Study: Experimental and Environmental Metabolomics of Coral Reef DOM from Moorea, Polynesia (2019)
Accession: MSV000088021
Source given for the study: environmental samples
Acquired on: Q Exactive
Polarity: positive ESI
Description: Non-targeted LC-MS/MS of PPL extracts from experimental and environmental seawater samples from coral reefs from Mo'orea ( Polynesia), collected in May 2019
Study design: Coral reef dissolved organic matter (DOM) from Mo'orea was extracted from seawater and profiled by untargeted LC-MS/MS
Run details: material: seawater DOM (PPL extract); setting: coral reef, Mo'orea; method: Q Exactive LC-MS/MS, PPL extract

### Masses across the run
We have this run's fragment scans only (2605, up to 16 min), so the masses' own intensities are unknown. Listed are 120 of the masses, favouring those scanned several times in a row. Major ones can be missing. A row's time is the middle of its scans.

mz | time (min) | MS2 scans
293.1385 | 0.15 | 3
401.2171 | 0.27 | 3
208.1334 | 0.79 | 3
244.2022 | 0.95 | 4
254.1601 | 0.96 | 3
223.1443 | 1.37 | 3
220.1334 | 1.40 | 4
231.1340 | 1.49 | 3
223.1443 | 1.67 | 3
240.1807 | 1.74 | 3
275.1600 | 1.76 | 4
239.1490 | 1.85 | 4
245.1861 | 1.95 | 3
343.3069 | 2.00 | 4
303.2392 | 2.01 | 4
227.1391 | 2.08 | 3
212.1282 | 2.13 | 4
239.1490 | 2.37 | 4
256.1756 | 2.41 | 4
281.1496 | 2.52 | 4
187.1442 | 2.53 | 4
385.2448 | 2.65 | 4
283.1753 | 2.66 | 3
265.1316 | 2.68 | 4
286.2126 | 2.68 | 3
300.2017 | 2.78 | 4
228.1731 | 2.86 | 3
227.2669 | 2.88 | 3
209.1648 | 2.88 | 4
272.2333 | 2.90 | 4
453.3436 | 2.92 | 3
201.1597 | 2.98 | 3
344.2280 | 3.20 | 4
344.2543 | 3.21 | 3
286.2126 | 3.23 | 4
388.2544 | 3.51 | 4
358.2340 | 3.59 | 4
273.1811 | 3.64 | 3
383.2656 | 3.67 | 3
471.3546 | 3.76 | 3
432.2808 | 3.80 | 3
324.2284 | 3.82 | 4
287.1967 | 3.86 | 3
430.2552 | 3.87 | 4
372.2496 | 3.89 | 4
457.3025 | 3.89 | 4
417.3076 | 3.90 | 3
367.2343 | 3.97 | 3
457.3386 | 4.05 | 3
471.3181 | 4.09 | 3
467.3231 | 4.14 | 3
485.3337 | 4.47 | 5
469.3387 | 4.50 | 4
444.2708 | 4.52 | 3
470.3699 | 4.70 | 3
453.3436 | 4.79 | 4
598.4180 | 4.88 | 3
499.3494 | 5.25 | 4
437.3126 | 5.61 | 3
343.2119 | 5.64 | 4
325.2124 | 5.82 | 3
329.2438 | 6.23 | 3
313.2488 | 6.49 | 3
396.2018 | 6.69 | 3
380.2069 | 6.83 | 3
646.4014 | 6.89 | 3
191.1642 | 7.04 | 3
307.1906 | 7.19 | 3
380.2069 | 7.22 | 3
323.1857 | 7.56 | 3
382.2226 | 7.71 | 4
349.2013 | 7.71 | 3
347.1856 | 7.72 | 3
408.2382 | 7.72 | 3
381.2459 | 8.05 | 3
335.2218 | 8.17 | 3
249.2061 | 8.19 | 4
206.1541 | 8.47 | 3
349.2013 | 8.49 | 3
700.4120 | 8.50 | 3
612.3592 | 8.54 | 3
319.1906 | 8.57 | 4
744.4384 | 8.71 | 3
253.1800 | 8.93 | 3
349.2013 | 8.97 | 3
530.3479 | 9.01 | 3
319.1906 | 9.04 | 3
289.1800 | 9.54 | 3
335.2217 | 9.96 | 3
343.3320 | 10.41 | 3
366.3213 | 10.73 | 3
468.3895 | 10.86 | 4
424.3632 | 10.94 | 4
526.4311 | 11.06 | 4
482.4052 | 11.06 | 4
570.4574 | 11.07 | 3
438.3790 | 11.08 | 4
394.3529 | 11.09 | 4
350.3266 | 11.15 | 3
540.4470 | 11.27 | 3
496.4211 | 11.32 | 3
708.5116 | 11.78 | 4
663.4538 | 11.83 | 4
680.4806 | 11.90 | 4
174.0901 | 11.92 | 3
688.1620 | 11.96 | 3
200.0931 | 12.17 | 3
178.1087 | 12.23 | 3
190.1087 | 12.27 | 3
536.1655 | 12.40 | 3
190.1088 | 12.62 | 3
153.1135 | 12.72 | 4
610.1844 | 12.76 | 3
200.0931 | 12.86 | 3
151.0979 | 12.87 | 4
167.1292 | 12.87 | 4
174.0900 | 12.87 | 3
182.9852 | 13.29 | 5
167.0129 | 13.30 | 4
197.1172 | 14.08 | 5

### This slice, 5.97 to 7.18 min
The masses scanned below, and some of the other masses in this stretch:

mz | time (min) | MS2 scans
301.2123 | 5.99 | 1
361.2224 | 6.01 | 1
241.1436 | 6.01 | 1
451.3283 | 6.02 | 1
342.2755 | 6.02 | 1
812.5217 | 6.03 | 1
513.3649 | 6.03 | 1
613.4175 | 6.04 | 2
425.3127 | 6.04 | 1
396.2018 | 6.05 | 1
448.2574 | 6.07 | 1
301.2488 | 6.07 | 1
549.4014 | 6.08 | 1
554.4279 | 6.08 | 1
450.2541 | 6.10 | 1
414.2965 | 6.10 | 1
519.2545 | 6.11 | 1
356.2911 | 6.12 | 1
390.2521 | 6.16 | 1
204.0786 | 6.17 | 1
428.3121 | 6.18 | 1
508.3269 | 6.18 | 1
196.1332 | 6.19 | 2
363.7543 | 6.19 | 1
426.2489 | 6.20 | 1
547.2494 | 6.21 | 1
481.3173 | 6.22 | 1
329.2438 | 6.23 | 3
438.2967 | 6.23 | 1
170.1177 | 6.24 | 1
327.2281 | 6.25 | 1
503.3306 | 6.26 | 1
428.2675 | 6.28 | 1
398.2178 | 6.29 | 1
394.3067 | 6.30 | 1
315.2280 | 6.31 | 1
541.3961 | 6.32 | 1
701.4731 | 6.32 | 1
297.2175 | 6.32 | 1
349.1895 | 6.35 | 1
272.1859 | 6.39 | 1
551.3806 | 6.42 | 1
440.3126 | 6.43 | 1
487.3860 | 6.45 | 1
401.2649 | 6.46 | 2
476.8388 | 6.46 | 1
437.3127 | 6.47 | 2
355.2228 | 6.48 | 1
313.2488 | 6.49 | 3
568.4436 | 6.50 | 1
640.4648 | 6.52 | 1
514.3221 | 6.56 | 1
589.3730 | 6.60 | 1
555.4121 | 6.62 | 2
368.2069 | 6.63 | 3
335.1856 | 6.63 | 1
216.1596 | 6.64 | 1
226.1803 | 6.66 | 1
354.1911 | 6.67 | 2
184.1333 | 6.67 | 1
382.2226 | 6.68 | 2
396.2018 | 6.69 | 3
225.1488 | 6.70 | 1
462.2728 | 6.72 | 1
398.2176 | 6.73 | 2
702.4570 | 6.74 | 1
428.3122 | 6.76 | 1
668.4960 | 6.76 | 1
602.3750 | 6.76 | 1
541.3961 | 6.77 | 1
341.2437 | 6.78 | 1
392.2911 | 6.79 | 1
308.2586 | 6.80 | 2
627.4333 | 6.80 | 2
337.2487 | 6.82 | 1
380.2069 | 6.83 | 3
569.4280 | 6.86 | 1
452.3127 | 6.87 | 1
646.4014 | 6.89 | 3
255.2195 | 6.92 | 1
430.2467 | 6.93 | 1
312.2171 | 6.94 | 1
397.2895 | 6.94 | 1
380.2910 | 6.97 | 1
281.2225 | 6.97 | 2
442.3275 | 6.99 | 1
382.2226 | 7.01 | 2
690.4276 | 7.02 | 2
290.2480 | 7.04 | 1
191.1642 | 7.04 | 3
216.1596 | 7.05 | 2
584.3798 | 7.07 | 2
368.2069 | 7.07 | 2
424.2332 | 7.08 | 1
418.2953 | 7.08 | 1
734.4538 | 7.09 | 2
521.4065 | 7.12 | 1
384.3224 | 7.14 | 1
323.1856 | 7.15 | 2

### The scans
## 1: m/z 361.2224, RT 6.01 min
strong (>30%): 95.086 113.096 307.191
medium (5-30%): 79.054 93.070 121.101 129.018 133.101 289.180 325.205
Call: C18H33O7+; most likely C18H32O7 as [M+H]+. No structure assigned. Estimated probability 0.85.
Annotated peaks:
  79.054 C6H7+
  93.070 C7H9+
  95.086 C7H11+
  113.096 C7H13O+
  121.101 C9H13+
  129.018 C5H5O4+
  133.101 C10H13+
  289.180 C18H25O3+
  307.191 C18H27O4+ (loss of 3 H2O)

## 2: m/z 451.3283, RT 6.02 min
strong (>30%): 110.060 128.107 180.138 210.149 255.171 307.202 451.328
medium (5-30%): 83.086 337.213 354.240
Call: Best ion formula, uncertain: C24H43N4O4+. Estimated probability 0.72.
Annotated peaks:
  83.086 C6H11+
  110.060 C6H8NO+
  128.107 C7H14NO+
  180.138 C11H18NO+
  210.149 C12H20NO2+
  255.171 C13H23N2O3+
  307.202 C17H27N2O3+
  337.213 C18H29N2O4+
  354.240 C18H32N3O4+ (loss of C6H11N)
  451.328 C24H43N4O4+ (precursor)

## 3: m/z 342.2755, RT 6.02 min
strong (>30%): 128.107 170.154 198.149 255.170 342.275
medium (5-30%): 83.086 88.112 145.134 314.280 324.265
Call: C18H36N3O3+; most likely C18H35N3O3 as [M+H]+. No structure assigned. Estimated probability 0.90.
Annotated peaks:
  83.086 C6H11+
  88.112 C5H14N+
  128.107 C7H14NO+
  145.134 C7H17N2O+
  170.154 C10H20NO+
  198.149 C11H20NO2+
  255.170 C13H23N2O3+ (loss of C5H13N)
  314.280 C17H36N3O2+ (loss of CO)
  324.265 C18H34N3O2+ (loss of H2O)
  342.275 C18H36N3O3+ (precursor)

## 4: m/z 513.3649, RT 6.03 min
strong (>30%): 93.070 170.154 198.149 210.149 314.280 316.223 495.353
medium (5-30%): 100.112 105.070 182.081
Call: Best ion formula, uncertain: C26H49N4O6+. Estimated probability 0.61.
Annotated peaks:
  93.070 C7H9+
  100.112 C6H14N+
  105.070 C8H9+
  170.154 C10H20NO+
  182.081 C9H12NO3+
  198.149 C11H20NO2+
  210.149 C12H20NO2+
  314.280 C17H36N3O2+
  316.223 C15H30N3O4+
  495.353 C26H47N4O5+ (loss of H2O)

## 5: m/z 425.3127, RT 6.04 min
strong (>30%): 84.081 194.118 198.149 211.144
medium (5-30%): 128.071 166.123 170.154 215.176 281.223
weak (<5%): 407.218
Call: Fragments with one fitting formula: 170.154 C10H20NO+, 166.123 C10H16NO+, 128.071 C6H10NO2+, 84.081 C5H10N+. Commonly read as 84.081 (lysine or pipecolate immonium), though other structures fit. Ranked ion formulas (unconfirmed): C22H41N4O4+ 0.47. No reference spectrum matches.

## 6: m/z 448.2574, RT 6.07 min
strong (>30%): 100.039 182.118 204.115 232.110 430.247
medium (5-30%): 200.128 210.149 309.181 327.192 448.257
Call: Neutral losses: H2O to 430.247. Fragments with one fitting formula: 100.039 C4H6NO2+. Ranked ion formulas (unconfirmed): C25H35N3NaO3+ 0.28. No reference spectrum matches.

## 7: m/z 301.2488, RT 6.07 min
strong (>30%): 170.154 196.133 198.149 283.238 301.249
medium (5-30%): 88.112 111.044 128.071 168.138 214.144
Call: C16H33N2O3+; most likely C16H32N2O3 as [M+H]+. No structure assigned. Estimated probability 0.97.
Annotated peaks:
  88.112 C5H14N+
  111.044 C6H7O2+
  128.071 C6H10NO2+
  168.138 C10H18NO+
  170.154 C10H20NO+
  198.149 C11H20NO2+
  214.144 C11H20NO3+ (loss of C5H13N)
  283.238 C16H31N2O2+ (loss of H2O)
  301.249 C16H33N2O3+ (precursor)
Possible structures for C16H32N2O3 [M+H]+ (probability):
  CCCCCNC(=O)CCCCC(=O)NCCCCCO (in silico) (0.18)
  none of these (0.82)

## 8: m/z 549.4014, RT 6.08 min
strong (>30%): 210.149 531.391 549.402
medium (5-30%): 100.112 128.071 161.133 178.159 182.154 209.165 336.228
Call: C30H53N4O5+; most likely C30H52N4O5 as [M+H]+. No structure assigned. Estimated probability 0.86.
Annotated peaks:
  100.112 C6H14N+
  128.071 C6H10NO2+
  161.133 C12H17+
  178.159 C12H20N+
  182.154 C11H20NO+
  209.165 C12H21N2O+
  210.149 C12H20NO2+
  336.228 C18H30N3O3+
  531.391 C30H51N4O4+ (loss of H2O)
  549.402 C30H53N4O5+ (precursor)

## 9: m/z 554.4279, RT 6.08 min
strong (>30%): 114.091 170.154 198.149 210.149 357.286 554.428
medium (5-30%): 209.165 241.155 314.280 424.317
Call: C29H56N5O5+; most likely C29H55N5O5 as [M+H]+. No structure assigned. Estimated probability 0.99.
Annotated peaks:
  114.091 C6H12NO+
  170.154 C10H20NO+
  198.149 C11H20NO2+
  209.165 C12H21N2O+
  210.149 C12H20NO2+
  241.155 C12H21N2O3+
  314.280 C17H36N3O2+
  357.286 C18H37N4O3+
  424.317 C23H42N3O4+
  554.428 C29H56N5O5+ (precursor)

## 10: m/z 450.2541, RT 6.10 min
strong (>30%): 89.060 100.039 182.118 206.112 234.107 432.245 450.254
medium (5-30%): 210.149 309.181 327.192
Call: Fragments with one fitting formula: 100.039 C4H6NO2+, 89.060 C4H9O2+. Commonly read as 89.060 (polyethylene glycol unit), though other structures fit. Formula: undetermined. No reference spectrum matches.

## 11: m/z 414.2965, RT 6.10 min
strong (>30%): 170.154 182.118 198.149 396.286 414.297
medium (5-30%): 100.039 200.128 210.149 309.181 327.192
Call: C21H40N3O5+; most likely C21H39N3O5 as [M+H]+. No structure assigned. Estimated probability 0.99. Likely class: Fatty Acyls.
Annotated peaks:
  100.039 C4H6NO2+
  170.154 C10H20NO+
  182.118 C10H16NO2+
  198.149 C11H20NO2+
  200.128 C10H18NO3+
  210.149 C12H20NO2+
  327.192 C16H27N2O5+ (loss of C5H13N)
  396.286 C21H38N3O4+ (loss of H2O)
  414.297 C21H40N3O5+ (precursor)

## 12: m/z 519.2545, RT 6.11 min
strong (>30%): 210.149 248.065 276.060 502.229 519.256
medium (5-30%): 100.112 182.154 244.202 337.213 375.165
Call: Neutral losses: NH3 to 502.229. Fragments with one fitting formula: 100.112 C6H14N+. Formula: undetermined. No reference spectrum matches.

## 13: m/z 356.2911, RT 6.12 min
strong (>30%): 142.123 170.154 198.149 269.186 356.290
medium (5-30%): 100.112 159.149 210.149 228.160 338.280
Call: C19H38N3O3+; most likely C19H37N3O3 as [M+H]+. No structure assigned. Estimated probability 0.97.
Annotated peaks:
  100.112 C6H14N+
  142.123 C8H16NO+
  159.149 C8H19N2O+
  170.154 C10H20NO+
  198.149 C11H20NO2+
  210.149 C12H20NO2+
  228.160 C12H22NO3+
  269.186 C14H25N2O3+ (loss of C5H13N)
  338.280 C19H36N3O2+ (loss of H2O)
  356.290 C19H38N3O3+ (precursor)

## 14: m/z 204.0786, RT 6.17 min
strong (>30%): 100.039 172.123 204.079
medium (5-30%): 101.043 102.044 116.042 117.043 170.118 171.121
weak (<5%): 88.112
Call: Best ion formula, uncertain: C9H15ClNO2+. May be an in-source fragment. Some main peaks are unassigned, so the spectrum may be mixed.

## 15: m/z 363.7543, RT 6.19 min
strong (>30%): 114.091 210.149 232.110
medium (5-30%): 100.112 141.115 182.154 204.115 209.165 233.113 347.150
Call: Fragments with one fitting formula: 114.091 C6H12NO+, 100.112 C6H14N+. Formula: undetermined. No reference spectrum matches.

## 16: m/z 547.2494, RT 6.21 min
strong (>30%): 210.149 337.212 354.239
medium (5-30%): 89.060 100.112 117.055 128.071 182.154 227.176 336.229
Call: Fragments with one fitting formula: 128.071 C6H10NO2+, 117.055 C5H9O3+, 100.112 C6H14N+, 89.060 C4H9O2+. Formula: undetermined. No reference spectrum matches.

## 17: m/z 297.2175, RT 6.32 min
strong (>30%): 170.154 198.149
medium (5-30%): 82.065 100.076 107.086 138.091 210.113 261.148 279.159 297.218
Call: Best ion formula, uncertain: C16H29N2O3+. Estimated probability 0.75.
Annotated peaks:
  82.065 C5H8N+
  100.076 C5H10NO+
  107.086 C8H11+
  138.091 C8H12NO+
  170.154 C10H20NO+
  198.149 C11H20NO2+ (loss of C5H9NO)
  210.113 C11H16NO3+ (loss of C5H13N)
  297.218 C16H29N2O3+ (precursor)

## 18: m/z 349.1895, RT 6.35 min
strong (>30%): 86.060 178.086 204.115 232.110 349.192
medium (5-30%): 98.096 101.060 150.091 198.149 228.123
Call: Fragments with one fitting formula: 150.091 C9H12NO+, 101.060 C5H9O2+, 98.096 C6H12N+, 86.060 C4H8NO+. Formula: undetermined. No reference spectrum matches.

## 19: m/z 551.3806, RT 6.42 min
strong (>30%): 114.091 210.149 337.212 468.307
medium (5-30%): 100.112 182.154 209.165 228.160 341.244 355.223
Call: Fragments with one fitting formula: 114.091 C6H12NO+, 100.112 C6H14N+. Ranked ion formulas (unconfirmed): C29H51N4O6+ 0.40. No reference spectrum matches.

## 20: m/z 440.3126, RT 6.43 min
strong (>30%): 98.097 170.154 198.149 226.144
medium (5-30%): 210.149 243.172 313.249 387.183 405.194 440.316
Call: Best ion formula, uncertain: C23H42N3O5+. Estimated probability 0.56.
Annotated peaks:
  98.097 C6H12N+
  170.154 C10H20NO+
  198.149 C11H20NO2+
  210.149 C12H20NO2+
  226.144 C12H20NO3+
  313.249 C17H33N2O3+
  440.316 C23H42N3O5+ (precursor)

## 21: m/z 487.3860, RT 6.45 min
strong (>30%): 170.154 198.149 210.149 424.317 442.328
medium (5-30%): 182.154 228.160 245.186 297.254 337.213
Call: C25H51N4O5+; most likely C25H47N3O5 as [M+NH4]+. No structure assigned. Estimated probability 0.86.
Annotated peaks:
  170.154 C10H20NO+
  182.154 C11H20NO+
  198.149 C11H20NO2+
  210.149 C12H20NO2+
  228.160 C12H22NO3+
  245.186 C12H25N2O3+
  297.254 C17H33N2O2+
  424.317 C23H42N3O4+
  442.328 C23H44N3O5+ (loss of C2H7N)

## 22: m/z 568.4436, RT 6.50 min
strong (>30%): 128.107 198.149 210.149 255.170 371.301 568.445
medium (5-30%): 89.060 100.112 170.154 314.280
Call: C30H58N5O5+; most likely C30H57N5O5 as [M+H]+. No structure assigned. Estimated probability 0.87.
Annotated peaks:
  100.112 C6H14N+
  128.107 C7H14NO+
  170.154 C10H20NO+
  198.149 C11H20NO2+
  210.149 C12H20NO2+
  255.170 C13H23N2O3+
  314.280 C17H36N3O2+
  371.301 C19H39N4O3+
  568.445 C30H58N5O5+ (precursor)

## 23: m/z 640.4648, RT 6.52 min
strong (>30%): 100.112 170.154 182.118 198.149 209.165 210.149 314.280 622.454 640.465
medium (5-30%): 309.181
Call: Best ion formula, uncertain: C33H62N5O7+. Estimated probability 0.65.
Annotated peaks:
  100.112 C6H14N+
  170.154 C10H20NO+
  182.118 C10H16NO2+
  198.149 C11H20NO2+
  209.165 C12H21N2O+
  210.149 C12H20NO2+
  309.181 C16H25N2O4+
  314.280 C17H36N3O2+
  622.454 C33H60N5O6+ (loss of H2O)
  640.465 C33H62N5O7+ (precursor)

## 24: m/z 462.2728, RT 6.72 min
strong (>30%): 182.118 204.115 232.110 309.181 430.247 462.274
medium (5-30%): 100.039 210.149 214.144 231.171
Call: Neutral losses: CH4O to 430.247. Fragments with one fitting formula: 100.039 C4H6NO2+. Ranked ion formulas (unconfirmed): C26H37N3NaO3+ 0.16. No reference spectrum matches.

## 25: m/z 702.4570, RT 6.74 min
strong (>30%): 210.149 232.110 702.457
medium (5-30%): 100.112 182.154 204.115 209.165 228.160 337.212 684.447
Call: Neutral losses: H2O to 684.447. Fragments with one fitting formula: 100.112 C6H14N+. Formula: undetermined. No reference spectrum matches.

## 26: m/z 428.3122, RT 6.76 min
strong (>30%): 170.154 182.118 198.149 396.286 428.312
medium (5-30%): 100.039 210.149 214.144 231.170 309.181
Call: C22H42N3O5+; most likely C22H41N3O5 as [M+H]+. No structure assigned. Estimated probability 0.97.
Annotated peaks:
  100.039 C4H6NO2+
  170.154 C10H20NO+
  182.118 C10H16NO2+
  198.149 C11H20NO2+
  210.149 C12H20NO2+
  214.144 C11H20NO3+
  231.170 C11H23N2O3+
  396.286 C21H38N3O4+ (loss of CH4O)
  428.312 C22H42N3O5+ (precursor)

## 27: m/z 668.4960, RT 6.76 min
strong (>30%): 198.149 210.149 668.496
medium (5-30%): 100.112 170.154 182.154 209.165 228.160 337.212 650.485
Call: C35H66N5O7+; most likely C35H65N5O7 as [M+H]+. No structure assigned. Estimated probability 0.96. Likely class: Fatty Acyls.
Annotated peaks:
  100.112 C6H14N+
  170.154 C10H20NO+
  182.154 C11H20NO+
  198.149 C11H20NO2+
  209.165 C12H21N2O+
  210.149 C12H20NO2+
  228.160 C12H22NO3+
  337.212 C18H29N2O4+
  650.485 C35H64N5O6+ (loss of H2O)
  668.496 C35H66N5O7+ (precursor)

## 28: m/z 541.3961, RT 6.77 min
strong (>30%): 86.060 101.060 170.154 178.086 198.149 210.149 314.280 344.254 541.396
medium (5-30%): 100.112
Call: C28H53N4O6+; most likely C28H52N4O6 as [M+H]+. No structure assigned. Estimated probability 0.96.
Annotated peaks:
  86.060 C4H8NO+
  100.112 C6H14N+
  101.060 C5H9O2+
  170.154 C10H20NO+
  178.086 C10H12NO2+
  198.149 C11H20NO2+
  210.149 C12H20NO2+
  314.280 C17H36N3O2+
  344.254 C17H34N3O4+
  541.396 C28H53N4O6+ (precursor)

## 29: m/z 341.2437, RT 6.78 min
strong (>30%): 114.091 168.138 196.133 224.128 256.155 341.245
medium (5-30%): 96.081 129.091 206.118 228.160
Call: C18H33N2O4+; most likely C18H32N2O4 as [M+H]+. No structure assigned. Estimated probability 0.71.
Annotated peaks:
  96.081 C6H10N+
  114.091 C6H12NO+
  129.091 C7H13O2+
  168.138 C10H18NO+
  196.133 C11H18NO2+
  224.128 C12H18NO3+
  228.160 C12H22NO3+
  256.155 C13H22NO4+ (loss of C5H11N)
  341.245 C18H33N2O4+ (precursor)

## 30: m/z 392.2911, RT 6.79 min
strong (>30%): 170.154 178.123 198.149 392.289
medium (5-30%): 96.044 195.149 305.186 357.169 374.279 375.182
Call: Best ion formula, uncertain: C22H38N3O3+. Estimated probability 0.72.
Annotated peaks:
  96.044 C5H6NO+
  170.154 C10H20NO+
  178.123 C11H16NO+
  195.149 C11H19N2O+
  198.149 C11H20NO2+
  305.186 C17H25N2O3+ (loss of C5H13N)
  392.289 C22H38N3O3+ (precursor)

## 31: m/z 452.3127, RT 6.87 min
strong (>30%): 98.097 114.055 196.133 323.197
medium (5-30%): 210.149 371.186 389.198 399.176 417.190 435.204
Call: Best ion formula, uncertain: C24H42N3O5+. A better scan would help confirm this. Estimated probability 0.77.
Annotated peaks:
  98.097 C6H12N+
  114.055 C5H8NO2+
  196.133 C11H18NO2+
  210.149 C12H20NO2+
  323.197 C17H27N2O4+

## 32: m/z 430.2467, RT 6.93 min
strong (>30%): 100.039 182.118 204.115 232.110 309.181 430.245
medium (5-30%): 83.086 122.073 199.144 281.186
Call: Fragments with one fitting formula: 100.039 C4H6NO2+, 83.086 C6H11+. Formula: undetermined. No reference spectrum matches.

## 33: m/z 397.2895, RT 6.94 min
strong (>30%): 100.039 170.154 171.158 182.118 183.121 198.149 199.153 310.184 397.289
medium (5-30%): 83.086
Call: Fragments with one fitting formula: 170.154 C10H20NO+, 100.039 C4H6NO2+, 83.086 C6H11+. Formula: undetermined. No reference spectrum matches.

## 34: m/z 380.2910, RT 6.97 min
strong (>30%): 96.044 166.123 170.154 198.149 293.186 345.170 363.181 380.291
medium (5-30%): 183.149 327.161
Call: Ion formula C21H38N3O3+; adduct and structure open. Estimated probability 0.97.
Annotated peaks:
  96.044 C5H6NO+
  166.123 C10H16NO+
  170.154 C10H20NO+
  183.149 C10H19N2O+
  198.149 C11H20NO2+
  293.186 C16H25N2O3+ (loss of C5H13N)
  380.291 C21H38N3O3+ (precursor)

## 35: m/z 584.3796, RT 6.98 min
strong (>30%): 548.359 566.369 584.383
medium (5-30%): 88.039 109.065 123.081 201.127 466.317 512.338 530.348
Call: C31H54NO9+; most likely C31H53NO9 as [M+H]+. No structure assigned. Estimated probability 0.71.
Annotated peaks:
  88.039 C3H6NO2+
  109.065 C7H9O+
  123.081 C8H11O+
  201.127 C14H17O+
  466.317 C26H44NO6+
  512.338 C31H46NO5+
  530.348 C31H48NO6+ (loss of 3 H2O)
  548.359 C31H50NO7+ (loss of 2 H2O)
  566.369 C31H52NO8+ (loss of H2O)
  584.383 C31H54NO9+ (precursor)

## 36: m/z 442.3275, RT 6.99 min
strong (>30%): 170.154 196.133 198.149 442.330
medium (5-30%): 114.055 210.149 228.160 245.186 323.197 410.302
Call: C23H44N3O5+; most likely C23H43N3O5 as [M+H]+. No structure assigned. Estimated probability 0.98.
Annotated peaks:
  114.055 C5H8NO2+
  170.154 C10H20NO+
  196.133 C11H18NO2+
  198.149 C11H20NO2+
  210.149 C12H20NO2+
  228.160 C12H22NO3+
  245.186 C12H25N2O3+
  410.302 C22H40N3O4+ (loss of CH4O)
  442.330 C23H44N3O5+ (precursor)

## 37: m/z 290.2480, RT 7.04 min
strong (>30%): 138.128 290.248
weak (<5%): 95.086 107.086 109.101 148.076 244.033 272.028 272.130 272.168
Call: Ion formula C19H32NO+; adduct and structure open. Estimated probability 0.96.
Annotated peaks:
  138.128 C9H16N+
  290.248 C19H32NO+ (precursor)

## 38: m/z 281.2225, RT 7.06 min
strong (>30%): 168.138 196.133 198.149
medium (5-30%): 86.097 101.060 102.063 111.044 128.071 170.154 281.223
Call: C16H29N2O2+; most likely C16H28N2O2 as [M+H]+. No structure assigned. Estimated probability 0.88.
Annotated peaks:
  86.097 C5H12N+
  101.060 C5H9O2+
  111.044 C6H7O2+
  128.071 C6H10NO2+
  168.138 C10H18NO+
  170.154 C10H20NO+
  196.133 C11H18NO2+ (loss of C5H11N)
  198.149 C11H20NO2+ (loss of C5H9N)
  281.223 C16H29N2O2+ (precursor)
Possible structures for C16H28N2O2 [M+H]+ (probability):
  3-methyl-1,5-di(piperidin-1-yl)pentane-1,5-dione, CC(CC(=O)N1CCCCC1)CC(=O)N1CCCCC1 (0.19)
  1,6-di(piperidin-1-yl)hexane-1,6-dione, O=C(CCCCC(=O)N1CCCCC1)N1CCCCC1 (0.12)
  none of these (0.69)

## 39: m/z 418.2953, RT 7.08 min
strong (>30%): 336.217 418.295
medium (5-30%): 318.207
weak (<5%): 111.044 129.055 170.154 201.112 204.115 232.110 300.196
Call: Ion formula C25H40NO4+; adduct and structure open. Estimated probability 0.96.
Annotated peaks:
  111.044 C6H7O2+
  129.055 C6H9O3+
  170.154 C10H20NO+
  201.112 C10H17O4+
  300.196 C19H26NO2+
  318.207 C19H28NO3+
  336.217 C19H30NO4+ (loss of C6H10)
  418.295 C25H40NO4+ (precursor)

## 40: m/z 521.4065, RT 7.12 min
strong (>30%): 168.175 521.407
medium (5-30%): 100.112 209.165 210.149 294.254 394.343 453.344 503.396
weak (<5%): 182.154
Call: C29H53N4O4+; most likely C29H52N4O4 as [M+H]+. No structure assigned. Estimated probability 0.87.
Annotated peaks:
  100.112 C6H14N+
  168.175 C11H22N+
  182.154 C11H20NO+
  209.165 C12H21N2O+
  210.149 C12H20NO2+
  294.254 C17H32N3O+
  394.343 C23H44N3O2+
  453.344 C24H45N4O4+ (loss of C5H8)
  503.396 C29H51N4O3+ (loss of H2O)
  521.407 C29H53N4O4+ (precursor)

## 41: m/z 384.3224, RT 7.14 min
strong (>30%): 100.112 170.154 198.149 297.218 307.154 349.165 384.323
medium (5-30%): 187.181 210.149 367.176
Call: C21H42N3O3+; most likely C21H41N3O3 as [M+H]+. No structure assigned. Estimated probability 0.96.
Annotated peaks:
  100.112 C6H14N+
  170.154 C10H20NO+
  187.181 C10H23N2O+
  198.149 C11H20NO2+
  210.149 C12H20NO2+
  297.218 C16H29N2O3+ (loss of C5H13N)
  384.323 C21H42N3O3+ (precursor)

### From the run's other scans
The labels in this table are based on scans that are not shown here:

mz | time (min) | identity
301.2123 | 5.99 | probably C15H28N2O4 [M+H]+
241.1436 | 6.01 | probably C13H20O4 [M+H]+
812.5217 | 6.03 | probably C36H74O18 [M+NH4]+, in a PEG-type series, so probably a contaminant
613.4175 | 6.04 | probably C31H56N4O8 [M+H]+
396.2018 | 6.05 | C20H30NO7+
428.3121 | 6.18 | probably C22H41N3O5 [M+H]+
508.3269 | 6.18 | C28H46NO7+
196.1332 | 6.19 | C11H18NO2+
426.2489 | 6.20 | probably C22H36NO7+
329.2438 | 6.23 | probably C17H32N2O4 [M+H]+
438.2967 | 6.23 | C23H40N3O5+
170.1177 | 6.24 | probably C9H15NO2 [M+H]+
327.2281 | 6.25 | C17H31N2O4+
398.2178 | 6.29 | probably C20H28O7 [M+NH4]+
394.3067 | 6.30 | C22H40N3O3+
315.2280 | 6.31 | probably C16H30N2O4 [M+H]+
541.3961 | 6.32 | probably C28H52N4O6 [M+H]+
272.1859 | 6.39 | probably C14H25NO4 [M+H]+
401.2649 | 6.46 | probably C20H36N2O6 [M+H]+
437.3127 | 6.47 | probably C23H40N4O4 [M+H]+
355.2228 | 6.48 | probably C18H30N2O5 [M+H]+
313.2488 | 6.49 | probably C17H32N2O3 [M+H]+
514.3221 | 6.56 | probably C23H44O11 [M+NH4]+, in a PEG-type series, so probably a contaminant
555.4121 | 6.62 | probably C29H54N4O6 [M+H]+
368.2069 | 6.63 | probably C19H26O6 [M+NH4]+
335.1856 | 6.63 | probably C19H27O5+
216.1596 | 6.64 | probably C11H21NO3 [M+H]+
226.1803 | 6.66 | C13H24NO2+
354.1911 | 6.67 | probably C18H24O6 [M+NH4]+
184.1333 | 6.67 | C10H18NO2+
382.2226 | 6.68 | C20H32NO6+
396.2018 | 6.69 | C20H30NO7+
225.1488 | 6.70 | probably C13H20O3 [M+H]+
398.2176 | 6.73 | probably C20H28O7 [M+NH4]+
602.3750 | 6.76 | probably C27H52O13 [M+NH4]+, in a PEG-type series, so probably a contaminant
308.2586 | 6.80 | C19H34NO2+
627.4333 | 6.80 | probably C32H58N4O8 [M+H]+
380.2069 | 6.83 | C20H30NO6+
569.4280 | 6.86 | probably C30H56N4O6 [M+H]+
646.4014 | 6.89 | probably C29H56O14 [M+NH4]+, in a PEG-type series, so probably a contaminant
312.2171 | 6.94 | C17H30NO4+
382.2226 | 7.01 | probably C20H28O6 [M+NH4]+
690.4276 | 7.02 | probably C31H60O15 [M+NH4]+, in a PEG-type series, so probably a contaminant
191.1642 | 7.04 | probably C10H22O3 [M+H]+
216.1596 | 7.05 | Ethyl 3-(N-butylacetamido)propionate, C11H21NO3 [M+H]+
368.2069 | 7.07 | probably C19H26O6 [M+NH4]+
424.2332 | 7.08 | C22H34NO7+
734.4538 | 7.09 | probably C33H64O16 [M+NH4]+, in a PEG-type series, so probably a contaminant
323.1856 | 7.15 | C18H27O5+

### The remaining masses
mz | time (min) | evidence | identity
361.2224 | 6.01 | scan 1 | probably C18H32O7 [M+H]+
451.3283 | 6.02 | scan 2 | tentatively C24H43N4O4+
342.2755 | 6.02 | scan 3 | probably C18H35N3O3 [M+H]+
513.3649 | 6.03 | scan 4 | tentatively C26H49N4O6+
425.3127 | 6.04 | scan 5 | no label
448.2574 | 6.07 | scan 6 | no label
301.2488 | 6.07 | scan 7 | probably C16H32N2O3 [M+H]+
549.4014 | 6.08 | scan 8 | probably C30H52N4O5 [M+H]+
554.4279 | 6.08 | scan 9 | probably C29H55N5O5 [M+H]+
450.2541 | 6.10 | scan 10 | no label
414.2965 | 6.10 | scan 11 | probably C21H39N3O5 [M+H]+
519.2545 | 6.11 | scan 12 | no label
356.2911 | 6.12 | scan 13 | probably C19H37N3O3 [M+H]+
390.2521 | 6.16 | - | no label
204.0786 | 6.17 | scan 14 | tentatively C9H15ClNO2+ (the spectrum may be mixed)
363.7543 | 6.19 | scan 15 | no label
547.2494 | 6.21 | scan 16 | no label
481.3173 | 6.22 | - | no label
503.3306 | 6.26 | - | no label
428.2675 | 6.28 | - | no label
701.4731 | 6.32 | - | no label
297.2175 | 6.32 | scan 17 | tentatively C16H29N2O3+
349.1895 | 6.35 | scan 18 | no label
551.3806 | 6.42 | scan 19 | no label
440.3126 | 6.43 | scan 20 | tentatively C23H42N3O5+
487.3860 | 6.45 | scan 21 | probably C25H47N3O5 [M+NH4]+
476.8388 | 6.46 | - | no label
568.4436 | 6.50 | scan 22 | probably C30H57N5O5 [M+H]+
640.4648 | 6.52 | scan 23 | tentatively C33H62N5O7+
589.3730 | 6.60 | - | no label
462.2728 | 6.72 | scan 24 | no label
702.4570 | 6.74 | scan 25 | no label
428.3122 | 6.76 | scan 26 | probably C22H41N3O5 [M+H]+
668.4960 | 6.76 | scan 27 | probably C35H65N5O7 [M+H]+
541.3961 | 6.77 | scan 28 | probably C28H52N4O6 [M+H]+
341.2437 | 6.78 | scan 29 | probably C18H32N2O4 [M+H]+
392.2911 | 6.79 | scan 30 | tentatively C22H38N3O3+
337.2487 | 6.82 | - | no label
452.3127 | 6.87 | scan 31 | tentatively C24H42N3O5+
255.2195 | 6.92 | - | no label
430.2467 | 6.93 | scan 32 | no label
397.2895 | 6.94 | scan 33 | no label
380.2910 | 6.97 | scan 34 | C21H38N3O3+
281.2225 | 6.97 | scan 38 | probably C16H28N2O2 [M+H]+
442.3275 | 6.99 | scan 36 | probably C23H43N3O5 [M+H]+
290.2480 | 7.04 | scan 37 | C19H32NO+
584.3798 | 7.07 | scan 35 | probably C31H53NO9 [M+H]+
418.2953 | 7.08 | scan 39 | C25H40NO4+
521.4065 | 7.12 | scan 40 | probably C29H52N4O4 [M+H]+
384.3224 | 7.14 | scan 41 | probably C21H41N3O3 [M+H]+